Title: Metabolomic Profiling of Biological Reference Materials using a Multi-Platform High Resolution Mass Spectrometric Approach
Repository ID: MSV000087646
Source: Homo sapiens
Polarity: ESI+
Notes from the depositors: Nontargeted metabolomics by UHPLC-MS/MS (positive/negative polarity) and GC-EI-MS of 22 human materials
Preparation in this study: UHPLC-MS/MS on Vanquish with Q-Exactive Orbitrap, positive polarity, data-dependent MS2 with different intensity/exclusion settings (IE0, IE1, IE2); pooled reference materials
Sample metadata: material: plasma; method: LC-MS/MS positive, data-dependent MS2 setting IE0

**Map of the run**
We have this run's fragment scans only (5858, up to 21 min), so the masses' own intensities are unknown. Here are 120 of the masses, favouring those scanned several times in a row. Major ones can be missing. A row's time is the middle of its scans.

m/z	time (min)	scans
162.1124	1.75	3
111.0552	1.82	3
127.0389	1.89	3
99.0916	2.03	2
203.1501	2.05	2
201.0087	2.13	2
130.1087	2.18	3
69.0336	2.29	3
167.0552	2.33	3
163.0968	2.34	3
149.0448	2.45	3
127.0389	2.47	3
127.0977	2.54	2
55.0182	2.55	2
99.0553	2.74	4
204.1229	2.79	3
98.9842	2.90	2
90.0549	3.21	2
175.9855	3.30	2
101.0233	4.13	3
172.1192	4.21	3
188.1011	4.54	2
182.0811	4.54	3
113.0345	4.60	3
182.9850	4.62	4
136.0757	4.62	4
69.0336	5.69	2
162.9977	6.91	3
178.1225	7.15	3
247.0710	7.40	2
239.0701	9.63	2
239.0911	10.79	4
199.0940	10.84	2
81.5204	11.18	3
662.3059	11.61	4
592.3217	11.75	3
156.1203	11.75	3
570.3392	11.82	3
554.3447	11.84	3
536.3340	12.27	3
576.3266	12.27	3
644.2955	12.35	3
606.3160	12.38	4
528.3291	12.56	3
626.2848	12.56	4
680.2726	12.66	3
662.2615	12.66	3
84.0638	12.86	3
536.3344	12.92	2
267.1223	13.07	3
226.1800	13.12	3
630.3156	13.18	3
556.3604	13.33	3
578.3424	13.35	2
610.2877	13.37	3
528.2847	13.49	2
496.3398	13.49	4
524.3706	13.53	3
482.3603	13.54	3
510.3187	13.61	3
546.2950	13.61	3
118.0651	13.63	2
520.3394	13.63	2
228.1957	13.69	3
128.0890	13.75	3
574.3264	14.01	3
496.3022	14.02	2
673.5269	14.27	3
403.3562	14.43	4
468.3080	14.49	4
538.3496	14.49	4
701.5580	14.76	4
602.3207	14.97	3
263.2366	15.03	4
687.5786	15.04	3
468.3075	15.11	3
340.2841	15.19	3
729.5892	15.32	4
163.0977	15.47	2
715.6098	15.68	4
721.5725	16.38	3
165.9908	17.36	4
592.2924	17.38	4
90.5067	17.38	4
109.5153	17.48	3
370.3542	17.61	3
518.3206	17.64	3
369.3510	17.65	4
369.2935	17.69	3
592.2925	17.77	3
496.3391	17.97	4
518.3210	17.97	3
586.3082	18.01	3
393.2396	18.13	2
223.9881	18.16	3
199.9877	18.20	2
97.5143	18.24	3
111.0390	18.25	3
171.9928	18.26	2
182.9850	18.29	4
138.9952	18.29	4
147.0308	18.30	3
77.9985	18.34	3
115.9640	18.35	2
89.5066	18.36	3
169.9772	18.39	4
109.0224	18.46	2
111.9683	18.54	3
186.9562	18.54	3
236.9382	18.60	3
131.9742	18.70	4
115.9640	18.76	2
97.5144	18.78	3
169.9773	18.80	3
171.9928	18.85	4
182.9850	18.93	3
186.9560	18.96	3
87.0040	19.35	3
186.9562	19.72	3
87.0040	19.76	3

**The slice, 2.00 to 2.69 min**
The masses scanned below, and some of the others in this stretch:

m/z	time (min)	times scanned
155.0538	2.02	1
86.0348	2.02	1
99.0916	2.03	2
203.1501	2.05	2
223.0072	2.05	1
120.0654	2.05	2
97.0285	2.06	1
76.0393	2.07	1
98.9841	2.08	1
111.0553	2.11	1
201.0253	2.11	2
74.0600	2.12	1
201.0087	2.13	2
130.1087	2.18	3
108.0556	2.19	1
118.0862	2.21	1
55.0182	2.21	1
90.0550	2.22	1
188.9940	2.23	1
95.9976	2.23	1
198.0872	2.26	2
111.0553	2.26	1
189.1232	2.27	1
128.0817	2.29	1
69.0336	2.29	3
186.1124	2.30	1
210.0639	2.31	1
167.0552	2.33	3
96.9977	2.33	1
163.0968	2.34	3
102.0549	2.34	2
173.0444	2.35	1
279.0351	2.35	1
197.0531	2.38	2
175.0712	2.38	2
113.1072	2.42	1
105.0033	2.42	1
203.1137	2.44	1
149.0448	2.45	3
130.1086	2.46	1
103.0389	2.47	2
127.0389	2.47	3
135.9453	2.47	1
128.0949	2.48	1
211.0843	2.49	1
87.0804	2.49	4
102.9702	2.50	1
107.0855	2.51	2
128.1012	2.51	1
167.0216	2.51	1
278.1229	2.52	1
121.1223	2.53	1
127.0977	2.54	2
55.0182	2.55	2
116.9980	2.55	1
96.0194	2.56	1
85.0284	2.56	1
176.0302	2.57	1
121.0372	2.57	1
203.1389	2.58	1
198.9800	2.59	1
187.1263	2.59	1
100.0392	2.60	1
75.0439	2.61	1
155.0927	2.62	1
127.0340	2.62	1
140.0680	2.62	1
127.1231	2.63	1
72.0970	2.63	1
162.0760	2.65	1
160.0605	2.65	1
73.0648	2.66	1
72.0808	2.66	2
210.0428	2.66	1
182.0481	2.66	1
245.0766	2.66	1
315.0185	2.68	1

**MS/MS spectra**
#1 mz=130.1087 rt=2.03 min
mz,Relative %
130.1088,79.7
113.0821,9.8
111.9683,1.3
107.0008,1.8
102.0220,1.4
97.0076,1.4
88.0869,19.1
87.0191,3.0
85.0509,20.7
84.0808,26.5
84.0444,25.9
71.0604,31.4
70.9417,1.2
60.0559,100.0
C4H12N5+; most likely C4H11N5 as [M+H]+. No structure assigned.
Peak formulas, by exact mass: 71.0604 C3H7N2+ (CH5N3 lost) | 88.0869 C3H10N3+ (CH2N2 lost) | 113.0821 C4H9N4+ (NH3 lost) | 130.1088 precursor

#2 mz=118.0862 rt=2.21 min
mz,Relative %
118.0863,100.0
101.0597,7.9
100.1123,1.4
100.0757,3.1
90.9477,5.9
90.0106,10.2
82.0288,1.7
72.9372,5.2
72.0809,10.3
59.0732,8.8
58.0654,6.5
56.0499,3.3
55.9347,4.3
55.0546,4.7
The ion is C5H12NO2+.
Peak formulas, by exact mass: 55.0546 C4H7+ (CH5NO2 lost) | 56.0499 C3H6N+ (C2H6O2 lost) | 58.0654 C3H8N+ (C2H4O2 lost) | 72.0809 C4H10N+ (CH2O2 lost) | 100.0757 C5H10NO+ (H2O lost) | 101.0597 C5H9O2+ (NH3 lost) | 118.0863 precursor

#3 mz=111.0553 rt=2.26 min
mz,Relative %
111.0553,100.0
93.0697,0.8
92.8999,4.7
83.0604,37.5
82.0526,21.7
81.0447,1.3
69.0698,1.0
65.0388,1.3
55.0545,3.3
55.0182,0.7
[M+H]+ of C5H6N2O, probably Imidazole-4-acetaldehyde, O=CCc1c[nH]cn1. Likely class: Azoles.
Peak formulas, by exact mass: 55.0545 C4H7+ (CN2O lost) | 83.0604 C4H7N2+ (CO lost) | 111.0553 precursor
Ranked candidates for C5H6N2O [M+H]+: Imidazole-4-acetaldehyde, O=CCc1c[nH]cn1: 0.73 | none of these: 0.27

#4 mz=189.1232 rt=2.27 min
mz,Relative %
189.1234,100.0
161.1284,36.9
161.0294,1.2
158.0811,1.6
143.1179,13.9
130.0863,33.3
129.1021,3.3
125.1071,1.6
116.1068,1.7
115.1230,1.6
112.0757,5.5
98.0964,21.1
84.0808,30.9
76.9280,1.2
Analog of N2-Formyl Lysine (NCCCCC(N=CO)C(=O)O); mass difference +14.0157, +CH2. Likely C8H16N2O3, observed as [M+H]+. Most simply one more CH2 (methylated form or homolog), position undetermined. The scaffold is a hypothesis.
Peak formulas, by exact mass: 84.0808 C5H10N+ | 98.0964 C6H12N+ (C2H5NO3 lost) | 112.0757 C6H10NO+ (C2H7NO2 lost) | 115.1230 C6H15N2+ (C2H2O3 lost) | 116.1068 C6H14NO+ (C2H3NO2 lost) | 129.1021 C6H13N2O+ (C2H4O2 lost) | 130.0863 C6H12NO2+ (C2H5NO lost) | 143.1179 C7H15N2O+ (CH2O2 lost) | 158.0811 C7H12NO3+ (CH5N lost) | 161.1284 C7H17N2O2+ (CO lost) | 189.1234 precursor

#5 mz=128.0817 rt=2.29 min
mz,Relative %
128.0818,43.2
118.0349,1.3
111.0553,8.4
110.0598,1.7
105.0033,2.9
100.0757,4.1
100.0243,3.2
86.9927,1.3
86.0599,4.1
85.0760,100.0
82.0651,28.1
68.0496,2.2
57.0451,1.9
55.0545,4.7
Appears at about the same time as scan 3, and together they fit one molecule, C5H6N2O, as [M+H]+ there and [M+NH4]+ here. That would make the ion C5H10N3O+.
Peak formulas, by exact mass: 55.0545 C4H7+ (CH3N3O lost) | 85.0760 C4H9N2+ (HNCO lost) | 86.0599 C4H8NO+ (CH2N2 lost) | 111.0553 C5H7N2O+ (NH3 lost) | 128.0818 precursor

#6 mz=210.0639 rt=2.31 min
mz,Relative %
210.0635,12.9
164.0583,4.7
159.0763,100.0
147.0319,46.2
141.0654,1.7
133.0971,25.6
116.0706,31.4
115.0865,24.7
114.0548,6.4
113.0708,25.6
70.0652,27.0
C6H13ClN3O3+; most likely C6H12ClN3O3 as [M+H]+. No structure assigned. Likely class: Carboxylic acids and derivatives.
Peak formulas, by exact mass: 70.0652 C4H8N+ | 113.0708 C5H9N2O+ (CH4ClNO2 lost) | 114.0548 C5H8NO2+ (CH5ClN2O lost) | 115.0865 C5H11N2O+ (CH2ClNO2 lost) | 116.0706 C5H10NO2+ (CH3ClN2O lost) | 133.0971 C5H13N2O2+ (CClNO lost) | 147.0319 C5H8ClN2O+ (CH5NO2 lost) | 159.0763 C6H11N2O3+ (H2ClN lost) | 164.0583 C5H11ClN3O+ (CH2O2 lost) | 210.0635 precursor
Ranked candidates for C6H12ClN3O3 [M+H]+: NC(CCCNC(=O)NCl)C(=O)O (in silico): 0.23 | none of these: 0.77

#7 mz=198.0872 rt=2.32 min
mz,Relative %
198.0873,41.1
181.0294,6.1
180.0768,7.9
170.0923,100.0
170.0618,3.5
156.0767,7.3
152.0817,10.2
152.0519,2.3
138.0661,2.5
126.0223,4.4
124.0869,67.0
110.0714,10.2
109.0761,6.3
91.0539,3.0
C8H12N3O3+; most likely C8H11N3O3 as [M+H]+. No structure assigned. Likely class: Carboxylic acids and derivatives.
Peak formulas, by exact mass: 109.0761 C6H9N2+ (C2H3NO3 lost) | 110.0714 C5H8N3+ (C3H4O3 lost) | 124.0869 C6H10N3+ (C2H2O3 lost) | 152.0817 C7H10N3O+ (CH2O2 lost) | 156.0767 C6H10N3O2+ (C2H2O lost) | 170.0923 C7H12N3O2+ (CO lost) | 180.0768 C8H10N3O2+ (H2O lost) | 198.0873 precursor

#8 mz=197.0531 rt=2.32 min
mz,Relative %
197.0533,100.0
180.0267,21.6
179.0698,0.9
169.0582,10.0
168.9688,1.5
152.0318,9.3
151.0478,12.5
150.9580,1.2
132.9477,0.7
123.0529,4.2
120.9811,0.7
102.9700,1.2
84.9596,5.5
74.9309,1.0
C6H10N2NaO4+; most likely C6H10N2O4 as [M+Na]+. No structure assigned. Likely class: Carboxylic acids and derivatives.
Peak formulas, by exact mass: 123.0529 C4H8N2NaO+ (C2H2O3 lost) | 151.0478 C5H8N2NaO2+ (CH2O2 lost) | 152.0318 C5H7NNaO3+ (CH3NO lost) | 169.0582 C5H10N2NaO3+ (CO lost) | 180.0267 C6H7NNaO4+ (NH3 lost) | 197.0533 precursor
Ranked candidates for C6H10N2O4 [M+Na]+: 5-amino-2-formamido-5-oxopentanoic acid, NC(=O)CCC(NC=O)C(=O)O (in silico): 0.20 | 4,4-diformamidobutanoic acid, O=CNC(CCC(=O)O)NC=O: 0.04 | none of these: 0.76

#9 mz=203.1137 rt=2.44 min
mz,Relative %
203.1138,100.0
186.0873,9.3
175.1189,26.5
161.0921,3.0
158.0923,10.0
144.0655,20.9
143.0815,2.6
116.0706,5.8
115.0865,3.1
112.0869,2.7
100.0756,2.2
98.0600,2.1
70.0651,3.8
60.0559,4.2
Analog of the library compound (CCC(=O)NC(CCCN=C(N)N)C(=O)O); mass difference -28.0313, -C2H4. Ion C7H15N4O3+, neutral C7H14N4O3. The scaffold is a hypothesis.
Peak formulas, by exact mass: 70.0651 C4H8N+ | 98.0600 C5H8NO+ | 100.0756 C5H10NO+ | 112.0869 C5H10N3+ (C2H5NO3 lost) | 115.0865 C5H11N2O+ (C2H4N2O2 lost) | 116.0706 C5H10NO2+ (C2H5N3O lost) | 143.0815 C6H11N2O2+ (CH4N2O lost) | 144.0655 C6H10NO3+ (CH5N3 lost) | 158.0923 C6H12N3O2+ (CH3NO lost) | 161.0921 C6H13N2O3+ (CH2N2 lost) | 175.1189 C6H15N4O2+ (CO lost) | 186.0873 C7H12N3O3+ (NH3 lost) | 203.1138 precursor

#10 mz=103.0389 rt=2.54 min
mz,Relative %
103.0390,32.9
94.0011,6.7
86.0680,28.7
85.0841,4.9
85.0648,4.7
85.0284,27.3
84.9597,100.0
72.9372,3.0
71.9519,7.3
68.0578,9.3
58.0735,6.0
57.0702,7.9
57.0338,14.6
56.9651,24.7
C4H7O3+; most likely C4H6O3 as [M+H]+. No structure assigned. Much of the strong signal is not assigned to this ion.

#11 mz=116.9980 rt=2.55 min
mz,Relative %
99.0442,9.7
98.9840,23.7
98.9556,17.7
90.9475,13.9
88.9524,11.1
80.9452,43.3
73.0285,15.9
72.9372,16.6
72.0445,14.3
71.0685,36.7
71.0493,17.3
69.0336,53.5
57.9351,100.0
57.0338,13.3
The ion is C2H6NaO2S+. Another ion of the same compound would help confirm this.

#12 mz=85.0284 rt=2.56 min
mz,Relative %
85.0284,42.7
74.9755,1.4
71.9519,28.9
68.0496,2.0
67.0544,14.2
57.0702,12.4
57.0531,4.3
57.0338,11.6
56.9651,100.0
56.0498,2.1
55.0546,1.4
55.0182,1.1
C4H5O2+; most likely C4H4O2 as [M+H]+. No structure assigned.

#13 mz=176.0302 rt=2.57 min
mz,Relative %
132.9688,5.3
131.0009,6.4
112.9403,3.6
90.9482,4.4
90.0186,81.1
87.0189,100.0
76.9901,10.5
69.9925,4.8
C4H6N3O5+; most likely C4H5N3O5 as [M+H]+. No structure assigned.
Peak formulas, by exact mass: 69.9925 C2NO2+ | 87.0189 C2H3N2O2+ (C2H3NO3 lost) | 90.0186 C2H4NO3+ (C2H2N2O2 lost)
Ranked candidates for C4H5N3O5 [M+H]+: 2-(carbamoylcarbamoylamino)-2-oxoacetic acid, NC(=O)NC(=O)NC(=O)C(=O)O: 0.46 | none of these: 0.54

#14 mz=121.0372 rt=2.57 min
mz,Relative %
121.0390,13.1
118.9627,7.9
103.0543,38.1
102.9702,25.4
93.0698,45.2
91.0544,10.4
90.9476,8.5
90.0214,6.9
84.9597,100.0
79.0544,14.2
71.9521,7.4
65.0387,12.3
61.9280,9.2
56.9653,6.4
No formula scored well. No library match.

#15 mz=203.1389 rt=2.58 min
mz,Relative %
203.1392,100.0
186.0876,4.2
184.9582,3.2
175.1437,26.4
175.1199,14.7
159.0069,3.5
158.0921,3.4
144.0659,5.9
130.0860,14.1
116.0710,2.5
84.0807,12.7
[M+H]+ of C9H18N2O3; best candidate, uncertain: N2-acetyl,N6-methyllysine, CNCCCCC(NC(C)=O)C(=O)O. Likely class: Carboxylic acids and derivatives. A better scan would help confirm this.
Peak formulas, by exact mass: 84.0807 C5H10N+ | 116.0710 C5H10NO2+ (C4H9NO lost) | 130.0860 C6H12NO2+ (C3H7NO lost) | 144.0659 C6H10NO3+ (C3H9N lost) | 175.1437 C8H19N2O2+ (CO lost) | 203.1392 precursor
Ranked candidates for C9H18N2O3 [M+H]+: N2-acetyl,N6-methyllysine, CNCCCCC(NC(C)=O)C(=O)O: 0.69 | none of these: 0.31

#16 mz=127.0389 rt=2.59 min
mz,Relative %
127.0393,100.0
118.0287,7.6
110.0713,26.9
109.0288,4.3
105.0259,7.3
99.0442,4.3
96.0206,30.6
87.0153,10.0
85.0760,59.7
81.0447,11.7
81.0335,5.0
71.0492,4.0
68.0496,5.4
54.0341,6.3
The ion is C6H7O3+. A better scan would help confirm this.

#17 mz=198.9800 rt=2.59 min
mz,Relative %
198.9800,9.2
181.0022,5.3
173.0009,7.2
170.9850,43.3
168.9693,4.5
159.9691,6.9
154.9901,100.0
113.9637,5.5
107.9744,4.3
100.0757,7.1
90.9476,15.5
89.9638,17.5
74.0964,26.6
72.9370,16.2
Likely inorganic or metal-containing ion.

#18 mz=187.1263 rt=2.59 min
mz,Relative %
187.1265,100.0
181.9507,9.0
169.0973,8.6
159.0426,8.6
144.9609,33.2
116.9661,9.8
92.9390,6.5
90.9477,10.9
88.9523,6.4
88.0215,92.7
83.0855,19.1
Small ions: 83.0855 C6H11+. No formula scored well. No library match.

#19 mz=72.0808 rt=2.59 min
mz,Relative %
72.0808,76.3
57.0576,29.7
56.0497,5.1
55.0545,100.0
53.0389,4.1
The ion is C4H10N+.
Peak formulas, by exact mass: 55.0545 C4H7+ (NH3 lost) | 56.0497 C3H6N+ (CH4 lost) | 72.0808 precursor

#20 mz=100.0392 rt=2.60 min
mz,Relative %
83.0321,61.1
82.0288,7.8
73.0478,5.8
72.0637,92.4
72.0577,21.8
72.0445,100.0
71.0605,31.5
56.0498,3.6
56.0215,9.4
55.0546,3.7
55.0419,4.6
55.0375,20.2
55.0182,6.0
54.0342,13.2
C4H6NO2+; most likely C4H5NO2 as [M+H]+. No structure assigned.

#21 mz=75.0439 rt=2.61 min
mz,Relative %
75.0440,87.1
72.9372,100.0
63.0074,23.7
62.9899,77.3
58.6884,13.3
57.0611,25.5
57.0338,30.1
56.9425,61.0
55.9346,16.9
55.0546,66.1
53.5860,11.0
C3H7O2+; most likely C3H6O2 as [M+H]+. No structure assigned. Much of the strong signal is not assigned to this ion.

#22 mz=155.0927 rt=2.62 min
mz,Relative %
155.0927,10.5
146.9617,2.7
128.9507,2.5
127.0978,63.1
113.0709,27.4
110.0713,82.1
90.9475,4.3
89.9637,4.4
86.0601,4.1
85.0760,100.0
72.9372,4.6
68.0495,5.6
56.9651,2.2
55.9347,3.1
C6H11N4O+; most likely C6H10N4O as [M+H]+. No structure assigned.
Peak formulas, by exact mass: 68.0495 C4H6N+ (C2H5N3O lost) | 85.0760 C4H9N2+ (C2H2N2O lost) | 86.0601 C4H8NO+ (C2H3N3 lost) | 110.0713 C5H8N3+ (CH3NO lost) | 113.0709 C5H9N2O+ (CH2N2 lost) | 127.0978 C5H11N4+ (CO lost) | 155.0927 precursor

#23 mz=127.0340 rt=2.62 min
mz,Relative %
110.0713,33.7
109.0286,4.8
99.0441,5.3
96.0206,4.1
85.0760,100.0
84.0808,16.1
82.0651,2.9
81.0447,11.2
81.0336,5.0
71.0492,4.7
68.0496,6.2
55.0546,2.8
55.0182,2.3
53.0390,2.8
Small ions: 81.0447 C4H5N2+, 68.0496 C4H6N+. No formula scored well. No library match.

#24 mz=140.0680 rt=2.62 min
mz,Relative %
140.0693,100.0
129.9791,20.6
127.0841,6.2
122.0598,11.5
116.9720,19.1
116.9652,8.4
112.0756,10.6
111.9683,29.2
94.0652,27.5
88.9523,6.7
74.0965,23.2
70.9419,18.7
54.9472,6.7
Likely inorganic or metal-containing ion. A better scan would help confirm this.

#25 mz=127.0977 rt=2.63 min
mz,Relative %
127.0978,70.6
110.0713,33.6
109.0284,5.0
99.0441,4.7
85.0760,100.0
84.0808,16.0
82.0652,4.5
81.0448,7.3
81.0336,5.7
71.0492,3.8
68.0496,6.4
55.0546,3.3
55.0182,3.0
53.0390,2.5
The ion is C5H11N4+. Likely class: Organonitrogen compounds.
Peak formulas, by exact mass: 68.0496 C4H6N+ (CH5N3 lost) | 81.0448 C4H5N2+ (CH6N2 lost) | 85.0760 C4H9N2+ (CH2N2 lost) | 110.0713 C5H8N3+ (NH3 lost) | 127.0978 precursor

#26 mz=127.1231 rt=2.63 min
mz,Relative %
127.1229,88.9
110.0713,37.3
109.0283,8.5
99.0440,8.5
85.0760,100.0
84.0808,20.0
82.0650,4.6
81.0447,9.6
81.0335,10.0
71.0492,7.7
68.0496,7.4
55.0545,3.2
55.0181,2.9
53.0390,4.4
[M+H]+ of C7H14N2, probably N,N'-Diisopropylcarbodiimide, CC(C)N=C=NC(C)C. Likely class: Organonitrogen compounds.
Peak formulas, by exact mass: 53.0390 C4H5+ (C3H10N2 lost) | 68.0496 C4H6N+ (C3H9N lost) | 82.0650 C5H8N+ (C2H7N lost) | 84.0808 C5H10N+ (C2H5N lost) | 85.0760 C4H9N2+ (C3H6 lost) | 127.1229 precursor
Ranked candidates for C7H14N2 [M+H]+: N,N'-Diisopropylcarbodiimide, CC(C)N=C=NC(C)C: 0.72 | none of these: 0.28

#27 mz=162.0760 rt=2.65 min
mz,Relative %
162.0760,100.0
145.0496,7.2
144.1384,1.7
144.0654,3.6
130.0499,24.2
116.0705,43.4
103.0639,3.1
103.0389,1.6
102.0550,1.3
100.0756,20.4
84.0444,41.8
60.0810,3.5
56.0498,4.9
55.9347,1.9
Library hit: Glutamic acid gamma methyl ester; C6H11NO4; [M+H]+; NC(CCC(=O)OC)C(=O)O.
Peak formulas, by exact mass: 56.0498 C3H6N+ | 84.0444 C4H6NO+ (C2H6O3 lost) | 102.0550 C4H8NO2+ (*CCC(N)C(=O)O) | 103.0389 C4H7O3+ (C2H5NO lost) | 116.0705 C5H10NO2+ (CH2O2 lost) | 130.0499 C5H8NO3+ (CH4O lost) | 144.0654 C6H10NO3+ (H2O lost) | 145.0496 C6H9O4+ (NH3 lost) | 162.0760 precursor

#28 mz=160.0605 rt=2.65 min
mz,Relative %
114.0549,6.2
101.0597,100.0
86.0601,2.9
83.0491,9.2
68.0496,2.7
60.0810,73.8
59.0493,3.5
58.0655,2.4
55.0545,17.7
Ion formula probably C6H10NO4+.
Peak formulas, by exact mass: 55.0545 C4H7+ | 60.0810 C3H10N+ (C3O4 lost) | 83.0491 C5H7O+ (CH3NO3 lost) | 101.0597 C5H9O2+ (CHNO2 lost) | 114.0549 C5H8NO2+ (CH2O2 lost)

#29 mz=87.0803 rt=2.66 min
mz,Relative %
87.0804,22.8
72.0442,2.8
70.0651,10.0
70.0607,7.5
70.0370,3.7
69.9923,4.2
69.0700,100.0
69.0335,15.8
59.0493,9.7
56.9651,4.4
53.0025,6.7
C5H11O+; most likely C5H10O as [M+H]+. No structure assigned. Likely class: Organooxygen compounds. A better scan would help confirm this.
Peak formulas, by exact mass: 59.0493 C3H7O+ (C2H4 lost) | 69.0700 C5H9+ (H2O lost) | 87.0804 precursor
Ranked candidates for C5H10O [M+H]+: Cyclopentanol, OC1CCCC1: 0.31 | 2-methyl-3-buten-2-ol, C=CC(C)(C)O: 0.05 | none of these: 0.64

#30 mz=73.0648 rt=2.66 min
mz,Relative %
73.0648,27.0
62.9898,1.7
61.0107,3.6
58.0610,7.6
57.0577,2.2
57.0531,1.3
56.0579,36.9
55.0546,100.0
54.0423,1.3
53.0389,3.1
C4H9O+; most likely C4H8O as [M+H]+. No structure assigned. Likely class: Organooxygen compounds.
Peak formulas, by exact mass: 55.0546 C4H7+ (H2O lost) | 73.0648 precursor
Ranked candidates for C4H8O [M+H]+: 2-methylpropanal, CC(C)C=O: 0.33 | Butanal, CCCC=O: 0.11 | Butanone, CCC(C)=O: 0.10 | none of these: 0.46

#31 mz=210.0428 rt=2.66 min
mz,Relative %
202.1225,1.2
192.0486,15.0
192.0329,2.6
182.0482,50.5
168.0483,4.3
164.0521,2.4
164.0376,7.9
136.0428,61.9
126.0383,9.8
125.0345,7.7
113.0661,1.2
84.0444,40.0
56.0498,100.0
C6H12NO5S+; most likely C6H11NO5S as [M+H]+. No structure assigned.
Peak formulas, by exact mass: 56.0498 C3H6N+ | 84.0444 C4H6NO+ | 136.0428 C4H10NO2S+ (C2H2O3 lost) | 164.0376 C5H10NO3S+ (CH2O2 lost) | 182.0482 C5H12NO4S+ (CO lost)
Ranked candidates for C6H11NO5S [M+H]+: 2-formamido-4-methylsulfonylbutanoic acid, CS(=O)(=O)CCC(NC=O)C(=O)O (in silico): 0.22 | none of these: 0.78

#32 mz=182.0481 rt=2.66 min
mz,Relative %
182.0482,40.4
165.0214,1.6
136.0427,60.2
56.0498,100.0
The ion is C5H12NO4S+. Likely class: Carboxylic acids and derivatives. Possibly formed in the source.
Peak formulas, by exact mass: 56.0498 C3H6N+ | 136.0427 C4H10NO2S+ (CH2O2 lost) | 182.0482 precursor

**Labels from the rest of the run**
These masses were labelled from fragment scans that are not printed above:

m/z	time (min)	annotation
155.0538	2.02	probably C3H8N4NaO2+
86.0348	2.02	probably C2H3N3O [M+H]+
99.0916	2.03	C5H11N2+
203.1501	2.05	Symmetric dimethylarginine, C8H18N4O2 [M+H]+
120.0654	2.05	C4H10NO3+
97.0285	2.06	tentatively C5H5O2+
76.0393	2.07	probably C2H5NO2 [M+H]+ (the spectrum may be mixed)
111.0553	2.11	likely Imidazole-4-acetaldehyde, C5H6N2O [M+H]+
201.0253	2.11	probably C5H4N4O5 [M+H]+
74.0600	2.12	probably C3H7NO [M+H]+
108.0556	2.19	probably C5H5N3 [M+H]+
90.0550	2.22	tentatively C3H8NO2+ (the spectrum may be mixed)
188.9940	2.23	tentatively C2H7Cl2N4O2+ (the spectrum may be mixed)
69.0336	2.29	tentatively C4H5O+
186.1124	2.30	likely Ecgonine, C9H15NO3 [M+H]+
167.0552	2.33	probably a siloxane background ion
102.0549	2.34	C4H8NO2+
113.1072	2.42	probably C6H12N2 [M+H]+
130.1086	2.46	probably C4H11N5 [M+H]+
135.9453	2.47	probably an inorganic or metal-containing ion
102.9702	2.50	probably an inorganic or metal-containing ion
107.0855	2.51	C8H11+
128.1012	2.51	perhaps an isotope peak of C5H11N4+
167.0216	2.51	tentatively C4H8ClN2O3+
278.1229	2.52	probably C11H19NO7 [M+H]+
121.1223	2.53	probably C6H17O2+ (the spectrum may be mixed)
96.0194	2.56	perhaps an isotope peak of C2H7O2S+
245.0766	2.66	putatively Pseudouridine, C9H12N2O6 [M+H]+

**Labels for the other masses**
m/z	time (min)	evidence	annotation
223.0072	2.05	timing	probably [M+Na]+ of the molecule that gives 201.0253 (C5H4N4O5)
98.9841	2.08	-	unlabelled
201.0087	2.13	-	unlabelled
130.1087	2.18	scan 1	probably C4H11N5 [M+H]+
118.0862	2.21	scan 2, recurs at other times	C5H12NO2+ (perhaps background, or a peak's tail)
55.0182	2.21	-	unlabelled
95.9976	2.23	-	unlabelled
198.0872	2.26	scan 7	probably C8H11N3O3 [M+H]+
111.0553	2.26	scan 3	likely Imidazole-4-acetaldehyde, C5H6N2O [M+H]+
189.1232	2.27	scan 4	probably C8H16N2O3 [M+H]+
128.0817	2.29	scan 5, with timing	probably [M+NH4]+ of the molecule that gives 111.0553 (likely Imidazole-4-acetaldehyde)
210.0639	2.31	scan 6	probably C6H12ClN3O3 [M+H]+
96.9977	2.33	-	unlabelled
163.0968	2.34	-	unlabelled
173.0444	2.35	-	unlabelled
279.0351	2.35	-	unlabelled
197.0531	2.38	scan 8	probably C6H10N2O4 [M+Na]+
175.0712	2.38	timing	probably [M+H]+ of the molecule that gives 197.0531 (C6H10N2O4)
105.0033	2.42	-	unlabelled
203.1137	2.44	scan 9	C7H15N4O3+
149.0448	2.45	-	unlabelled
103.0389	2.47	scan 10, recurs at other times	probably C4H6O3 [M+H]+ (the spectrum may be mixed) (perhaps background, or a peak's tail)
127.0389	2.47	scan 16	probably C6H7O3+
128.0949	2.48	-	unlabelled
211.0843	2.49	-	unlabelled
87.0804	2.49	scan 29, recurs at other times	probably C5H10O [M+H]+ (perhaps background, or a peak's tail)
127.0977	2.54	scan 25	C5H11N4+
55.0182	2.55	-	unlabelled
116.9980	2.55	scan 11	probably C2H6NaO2S+
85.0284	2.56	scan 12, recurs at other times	probably C4H4O2 [M+H]+ (perhaps background, or a peak's tail)
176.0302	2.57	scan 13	probably C4H5N3O5 [M+H]+
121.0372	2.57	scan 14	unlabelled
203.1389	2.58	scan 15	tentatively N2-acetyl,N6-methyllysine, C9H18N2O3 [M+H]+
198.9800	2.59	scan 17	probably an inorganic or metal-containing ion
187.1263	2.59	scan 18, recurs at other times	unlabelled (perhaps background, or a peak's tail)
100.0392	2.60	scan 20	probably C4H5NO2 [M+H]+
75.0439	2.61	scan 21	probably C3H6O2 [M+H]+ (the spectrum may be mixed)
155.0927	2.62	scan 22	probably C6H10N4O [M+H]+
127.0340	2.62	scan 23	unlabelled
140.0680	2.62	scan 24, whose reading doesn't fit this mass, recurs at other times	unlabelled (perhaps background, or a peak's tail)
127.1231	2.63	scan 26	likely N,N'-Diisopropylcarbodiimide, C7H14N2 [M+H]+, usually a lab contaminant
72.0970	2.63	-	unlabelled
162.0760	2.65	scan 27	putatively Glutamic acid gamma methyl ester, C6H11NO4 [M+H]+
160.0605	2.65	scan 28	tentatively C6H10NO4+
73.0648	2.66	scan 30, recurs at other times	probably C4H8O [M+H]+ (perhaps background, or a peak's tail)
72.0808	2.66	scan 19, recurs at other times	C4H10N+ (perhaps background, or a peak's tail)
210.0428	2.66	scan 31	probably C6H11NO5S [M+H]+
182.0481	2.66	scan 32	C5H12NO4S+
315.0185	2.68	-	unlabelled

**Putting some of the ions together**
- At 2.11 min, 2 masses probably come from one molecule, C5H4N4O5: 201.0253 [M+H]+ and 223.0072 [M+Na]+.
- At 2.26 min, 2 masses probably come from one molecule, likely Imidazole-4-acetaldehyde (C5H6N2O): 111.0553 [M+H]+ and 128.0817 [M+NH4]+.
- At 2.38 min, 2 masses probably come from one molecule, C6H10N2O4: 197.0531 [M+Na]+ and 175.0712 [M+H]+.